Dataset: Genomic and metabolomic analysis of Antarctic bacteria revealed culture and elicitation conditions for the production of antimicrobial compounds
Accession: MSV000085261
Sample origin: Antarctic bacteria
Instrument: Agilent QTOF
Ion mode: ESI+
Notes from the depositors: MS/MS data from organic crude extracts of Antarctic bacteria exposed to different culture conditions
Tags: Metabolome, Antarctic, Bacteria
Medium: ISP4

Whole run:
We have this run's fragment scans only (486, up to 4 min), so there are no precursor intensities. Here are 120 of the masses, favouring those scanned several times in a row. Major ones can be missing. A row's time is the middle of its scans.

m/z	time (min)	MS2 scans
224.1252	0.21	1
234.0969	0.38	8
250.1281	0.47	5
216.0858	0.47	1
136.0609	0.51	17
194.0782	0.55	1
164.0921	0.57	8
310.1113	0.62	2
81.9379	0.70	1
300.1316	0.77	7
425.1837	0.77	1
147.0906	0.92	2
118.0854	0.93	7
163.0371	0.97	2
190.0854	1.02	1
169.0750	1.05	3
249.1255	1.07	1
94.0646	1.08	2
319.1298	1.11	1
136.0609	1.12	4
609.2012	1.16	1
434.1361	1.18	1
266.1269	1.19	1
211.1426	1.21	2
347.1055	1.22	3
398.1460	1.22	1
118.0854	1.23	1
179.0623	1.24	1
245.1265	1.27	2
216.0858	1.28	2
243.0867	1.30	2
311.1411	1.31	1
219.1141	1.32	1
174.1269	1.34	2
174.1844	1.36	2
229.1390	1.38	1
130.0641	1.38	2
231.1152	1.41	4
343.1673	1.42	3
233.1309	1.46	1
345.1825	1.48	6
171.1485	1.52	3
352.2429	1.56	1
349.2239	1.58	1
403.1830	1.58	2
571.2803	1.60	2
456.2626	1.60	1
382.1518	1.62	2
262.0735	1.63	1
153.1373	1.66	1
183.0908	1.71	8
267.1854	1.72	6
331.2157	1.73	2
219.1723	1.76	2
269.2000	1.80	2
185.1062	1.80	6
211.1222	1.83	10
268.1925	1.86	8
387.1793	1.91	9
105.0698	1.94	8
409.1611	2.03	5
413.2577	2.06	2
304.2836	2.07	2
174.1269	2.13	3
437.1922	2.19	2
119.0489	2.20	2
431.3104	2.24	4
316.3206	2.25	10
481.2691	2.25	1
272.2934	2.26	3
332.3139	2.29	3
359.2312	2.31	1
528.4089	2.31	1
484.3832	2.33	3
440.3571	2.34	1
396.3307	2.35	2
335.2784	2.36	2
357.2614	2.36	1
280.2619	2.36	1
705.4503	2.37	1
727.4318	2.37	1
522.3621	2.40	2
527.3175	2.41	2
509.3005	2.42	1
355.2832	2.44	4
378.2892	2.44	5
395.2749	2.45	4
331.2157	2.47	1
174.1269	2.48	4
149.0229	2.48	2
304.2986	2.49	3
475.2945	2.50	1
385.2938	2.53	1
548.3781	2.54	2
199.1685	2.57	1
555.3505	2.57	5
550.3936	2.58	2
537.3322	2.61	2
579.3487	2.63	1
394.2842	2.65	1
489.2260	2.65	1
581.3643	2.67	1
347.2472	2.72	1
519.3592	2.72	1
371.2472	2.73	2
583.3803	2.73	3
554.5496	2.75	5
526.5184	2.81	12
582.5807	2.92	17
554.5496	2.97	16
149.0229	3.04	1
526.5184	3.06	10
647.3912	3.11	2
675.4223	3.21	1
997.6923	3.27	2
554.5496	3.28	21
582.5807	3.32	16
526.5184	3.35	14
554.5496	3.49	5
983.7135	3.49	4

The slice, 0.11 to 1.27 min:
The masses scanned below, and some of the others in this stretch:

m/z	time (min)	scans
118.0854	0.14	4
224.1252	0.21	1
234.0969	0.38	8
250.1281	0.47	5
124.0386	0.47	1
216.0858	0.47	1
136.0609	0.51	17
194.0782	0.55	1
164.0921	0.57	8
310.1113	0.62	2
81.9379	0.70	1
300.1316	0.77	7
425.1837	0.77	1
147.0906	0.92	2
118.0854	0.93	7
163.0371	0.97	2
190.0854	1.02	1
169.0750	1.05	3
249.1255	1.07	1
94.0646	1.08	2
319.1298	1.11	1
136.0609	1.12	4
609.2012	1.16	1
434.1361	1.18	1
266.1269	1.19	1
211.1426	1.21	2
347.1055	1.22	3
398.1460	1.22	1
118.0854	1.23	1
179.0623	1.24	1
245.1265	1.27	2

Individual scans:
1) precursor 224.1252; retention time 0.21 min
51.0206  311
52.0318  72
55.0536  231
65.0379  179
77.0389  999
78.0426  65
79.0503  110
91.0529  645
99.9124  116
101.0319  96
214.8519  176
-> The ion is C12H18NO3+.
Annotated peaks:
  55.0536 = C4H7+
  65.0379 = C5H5+
  77.0389 = C6H5+
  91.0529 = C7H7+

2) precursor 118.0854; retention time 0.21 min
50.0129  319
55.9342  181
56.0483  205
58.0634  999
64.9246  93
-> The ion is C5H12NO2+.
Annotated peaks:
  56.0483 = C3H6N+
  58.0634 = C3H8N+

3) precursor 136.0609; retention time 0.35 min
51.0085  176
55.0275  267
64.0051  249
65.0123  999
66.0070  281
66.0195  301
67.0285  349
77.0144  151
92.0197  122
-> The ion is C5H6N5+.
Annotated peaks:
  55.0275 = C2H3N2+
  65.0123 = C3HN2+
  67.0285 = C3H3N2+
  77.0144 = C4HN2+

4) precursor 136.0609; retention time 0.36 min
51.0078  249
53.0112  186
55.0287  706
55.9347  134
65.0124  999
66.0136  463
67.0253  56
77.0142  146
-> The ion is C5H6N5+.
Annotated peaks:
  55.0287 = C2H3N2+
  65.0124 = C3HN2+
  77.0142 = C4HN2+

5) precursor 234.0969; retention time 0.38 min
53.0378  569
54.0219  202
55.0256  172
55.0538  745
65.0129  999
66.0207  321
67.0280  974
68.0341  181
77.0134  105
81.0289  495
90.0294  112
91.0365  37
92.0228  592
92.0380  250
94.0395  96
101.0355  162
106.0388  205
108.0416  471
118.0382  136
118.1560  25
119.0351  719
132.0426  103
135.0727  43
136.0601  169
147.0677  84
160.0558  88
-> Likely formula C10H11N5O2 ([M+H]+, ion C10H12N5O2+).
Annotated peaks:
  53.0378 = C4H5+
  55.0538 = C4H7+
  65.0129 = C3HN2+
  67.0280 = C3H3N2+
  77.0134 = C4HN2+
  92.0228 = C4H2N3+
  94.0395 = C4H4N3+
  101.0355 = C3H5N2O2+
  106.0388 = C5H4N3+
  118.0382 = C6H4N3+
  119.0351 = C5H3N4+
  136.0601 = C5H6N5+

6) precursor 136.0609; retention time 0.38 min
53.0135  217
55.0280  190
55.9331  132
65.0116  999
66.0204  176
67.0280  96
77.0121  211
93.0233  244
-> The ion is C5H6N5+.
Annotated peaks:
  53.0135 = C2HN2+
  55.0280 = C2H3N2+
  65.0116 = C3HN2+
  67.0280 = C3H3N2+
  77.0121 = C4HN2+

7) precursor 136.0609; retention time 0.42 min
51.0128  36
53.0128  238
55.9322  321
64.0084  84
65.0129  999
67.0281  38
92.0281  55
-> The ion is C5H6N5+.
Annotated peaks:
  53.0128 = C2HN2+
  65.0129 = C3HN2+

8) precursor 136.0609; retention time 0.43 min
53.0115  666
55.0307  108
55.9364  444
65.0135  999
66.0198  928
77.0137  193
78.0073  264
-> The ion is C5H6N5+.
Annotated peaks:
  65.0135 = C3HN2+
  77.0137 = C4HN2+
  78.0073 = C3N3+

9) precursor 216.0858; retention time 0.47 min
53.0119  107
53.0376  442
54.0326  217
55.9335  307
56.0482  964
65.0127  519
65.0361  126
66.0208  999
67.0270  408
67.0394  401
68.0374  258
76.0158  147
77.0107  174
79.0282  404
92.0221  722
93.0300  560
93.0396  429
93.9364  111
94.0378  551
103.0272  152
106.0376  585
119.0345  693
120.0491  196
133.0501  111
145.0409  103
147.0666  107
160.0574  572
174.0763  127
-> Tentative composition C10H10N5O+. This ion alone may not settle the call. Much of the strong signal is not assigned to this ion.

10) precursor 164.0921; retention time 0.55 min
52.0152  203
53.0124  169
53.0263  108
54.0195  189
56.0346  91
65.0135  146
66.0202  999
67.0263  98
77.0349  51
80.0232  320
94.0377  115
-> Likely formula C7H9N5 ([M+H]+, ion C7H10N5+).
Annotated peaks:
  53.0124 = C2HN2+
  65.0135 = C3HN2+
  80.0232 = C3H2N3+
Possible structures for C7H9N5 [M+H]+ (probability):
  6-dimethylaminopurine, CN(C)c1ncnc2nc[nH]c12, p=0.44
  N-ethyl-7H-purin-6-amine, CCNc1ncnc2nc[nH]c12, p=0.03
  N,N-dimethylpurin-4-amine, CN(C)C12N=CN=CC1=NC=N2, p=0.03
  none of these, p=0.50

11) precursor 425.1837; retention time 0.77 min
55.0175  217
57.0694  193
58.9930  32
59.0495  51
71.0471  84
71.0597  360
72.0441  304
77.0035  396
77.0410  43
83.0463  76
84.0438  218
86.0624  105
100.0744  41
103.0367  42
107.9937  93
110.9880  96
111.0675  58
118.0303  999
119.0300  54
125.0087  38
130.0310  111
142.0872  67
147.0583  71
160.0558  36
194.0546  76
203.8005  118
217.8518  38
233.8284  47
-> Fragments with one fitting formula: 142.0872 C7H12NO2+, 72.0441 C3H6NO+, 71.0597 C3H7N2+, 59.0495 C3H7O+, 57.0694 C4H9+, 55.0175 C3H3O+. Formula: undetermined. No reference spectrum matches.

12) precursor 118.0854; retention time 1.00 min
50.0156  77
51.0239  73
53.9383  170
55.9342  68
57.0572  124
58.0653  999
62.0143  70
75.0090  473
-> The ion is C5H12NO2+.
Annotated peaks:
  51.0239 = C4H3+
  58.0653 = C3H8N+

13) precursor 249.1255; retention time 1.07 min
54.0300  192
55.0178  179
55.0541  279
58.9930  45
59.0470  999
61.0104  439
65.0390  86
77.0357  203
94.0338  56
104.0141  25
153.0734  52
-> Fragments with one fitting formula: 65.0390 C5H5+, 55.0541 C4H7+, 55.0178 C3H3O+. Formula: undetermined. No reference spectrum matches.

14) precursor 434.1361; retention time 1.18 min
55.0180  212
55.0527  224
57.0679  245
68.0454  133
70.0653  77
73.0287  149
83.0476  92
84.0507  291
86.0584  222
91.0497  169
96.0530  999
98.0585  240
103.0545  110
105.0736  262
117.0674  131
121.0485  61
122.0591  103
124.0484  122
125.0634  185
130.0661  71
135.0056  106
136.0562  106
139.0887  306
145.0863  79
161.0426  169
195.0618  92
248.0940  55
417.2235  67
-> Fragments with one fitting formula: 103.0545 C8H7+, 86.0584 C4H8NO+, 73.0287 C3H5O2+, 70.0653 C4H8N+, 55.0527 C4H7+, 55.0180 C3H3O+. Formula: undetermined. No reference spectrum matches.

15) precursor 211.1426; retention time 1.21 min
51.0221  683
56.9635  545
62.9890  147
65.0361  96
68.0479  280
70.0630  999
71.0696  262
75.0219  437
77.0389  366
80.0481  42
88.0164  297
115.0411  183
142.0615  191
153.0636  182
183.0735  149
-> The ion is C11H19N2O2+. A better scan would help confirm this. Much of the strong signal is not assigned to this ion.

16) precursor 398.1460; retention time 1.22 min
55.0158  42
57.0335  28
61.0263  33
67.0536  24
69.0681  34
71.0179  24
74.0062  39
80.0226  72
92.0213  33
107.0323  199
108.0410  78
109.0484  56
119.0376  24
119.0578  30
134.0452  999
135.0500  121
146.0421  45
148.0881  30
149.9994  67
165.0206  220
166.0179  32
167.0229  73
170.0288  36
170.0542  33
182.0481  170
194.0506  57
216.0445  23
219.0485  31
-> Likely formula C16H23N5O5S ([M+H]+, ion C16H24N5O5S+).
Annotated peaks:
  80.0226 = C3H2N3+
  109.0484 = C3H9O4+
  149.9994 = C7H4NOS+
  165.0206 = C5H9O4S+
Possible structures for C16H23N5O5S [M+H]+ (probability):
  2-Methylthioribosyl-trans-zeatin, CSc1nc(NCC=C(C)CO)c2ncn(C3OC(CO)C(O)C3O)c2n1, p=0.14
  C=C(C)CC(O)Nc1nc(SC)nc2c1ncn2C1OC(CO)C(O)C1O, p=0.04
  none of these, p=0.82

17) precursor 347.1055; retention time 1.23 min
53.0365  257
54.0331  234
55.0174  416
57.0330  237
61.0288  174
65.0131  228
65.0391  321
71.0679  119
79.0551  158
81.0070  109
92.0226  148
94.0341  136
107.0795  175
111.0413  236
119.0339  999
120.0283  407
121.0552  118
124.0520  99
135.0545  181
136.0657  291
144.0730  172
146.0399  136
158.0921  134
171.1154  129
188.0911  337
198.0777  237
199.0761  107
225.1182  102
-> Fragments with one fitting formula: 107.0795 C3H11N2O2+, 79.0551 C6H7+, 65.0391 C5H5+, 61.0288 C2H5O2+, 57.0330 C3H5O+, 55.0174 C3H3O+, 54.0331 C3H4N+. Formula: undetermined. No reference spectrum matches.

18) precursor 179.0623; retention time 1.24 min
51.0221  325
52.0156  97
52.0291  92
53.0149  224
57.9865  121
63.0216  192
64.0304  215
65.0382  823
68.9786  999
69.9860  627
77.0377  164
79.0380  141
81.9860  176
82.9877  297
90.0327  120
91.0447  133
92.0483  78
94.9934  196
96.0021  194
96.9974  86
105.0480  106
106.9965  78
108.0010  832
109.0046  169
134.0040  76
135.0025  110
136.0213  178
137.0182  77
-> [M+H]+ of C9H10N2S; best candidate, uncertain: N,N-dimethyl-1,3-benzothiazol-2-amine, CN(C)c1nc2ccccc2s1.
Annotated peaks:
  51.0221 = C4H3+
  53.0149 = C2HN2+
  63.0216 = C5H3+
  65.0382 = C5H5+
  68.9786 = C3HS+
  77.0377 = C6H5+
  90.0327 = C6H4N+
  92.0483 = C6H6N+
  94.9934 = C5H3S+
  134.0040 = C7H4NS+
  136.0213 = C7H6NS+
Possible structures for C9H10N2S [M+H]+ (probability):
  N,N-dimethyl-1,3-benzothiazol-2-amine, CN(C)c1nc2ccccc2s1, p=0.60
  none of these, p=0.40

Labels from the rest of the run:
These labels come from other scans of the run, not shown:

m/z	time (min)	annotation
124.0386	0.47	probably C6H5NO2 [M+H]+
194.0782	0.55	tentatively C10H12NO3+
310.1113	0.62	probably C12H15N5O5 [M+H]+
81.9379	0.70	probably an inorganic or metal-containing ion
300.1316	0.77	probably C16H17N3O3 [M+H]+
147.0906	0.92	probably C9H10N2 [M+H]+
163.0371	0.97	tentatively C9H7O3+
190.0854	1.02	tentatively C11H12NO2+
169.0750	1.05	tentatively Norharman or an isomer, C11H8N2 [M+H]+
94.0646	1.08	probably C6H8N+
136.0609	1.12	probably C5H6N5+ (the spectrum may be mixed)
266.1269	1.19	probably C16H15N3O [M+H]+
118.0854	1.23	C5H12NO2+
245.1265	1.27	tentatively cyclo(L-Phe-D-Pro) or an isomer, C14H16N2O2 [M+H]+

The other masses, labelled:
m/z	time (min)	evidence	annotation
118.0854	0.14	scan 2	C5H12NO2+
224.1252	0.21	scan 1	C12H18NO3+
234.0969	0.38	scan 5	probably C10H11N5O2 [M+H]+
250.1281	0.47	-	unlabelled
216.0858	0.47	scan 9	tentatively C10H10N5O+ (the spectrum may be mixed)
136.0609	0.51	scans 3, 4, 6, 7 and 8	C5H6N5+
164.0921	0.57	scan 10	probably C7H9N5 [M+H]+
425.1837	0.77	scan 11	unlabelled
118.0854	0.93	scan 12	C5H12NO2+
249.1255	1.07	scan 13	unlabelled
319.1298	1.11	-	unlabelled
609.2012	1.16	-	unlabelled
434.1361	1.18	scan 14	unlabelled
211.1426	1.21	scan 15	probably C11H19N2O2+ (the spectrum may be mixed)
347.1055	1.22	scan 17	unlabelled
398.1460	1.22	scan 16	probably C16H23N5O5S [M+H]+
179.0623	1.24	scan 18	tentatively N,N-dimethyl-1,3-benzothiazol-2-amine, C9H10N2S [M+H]+, usually a lab contaminant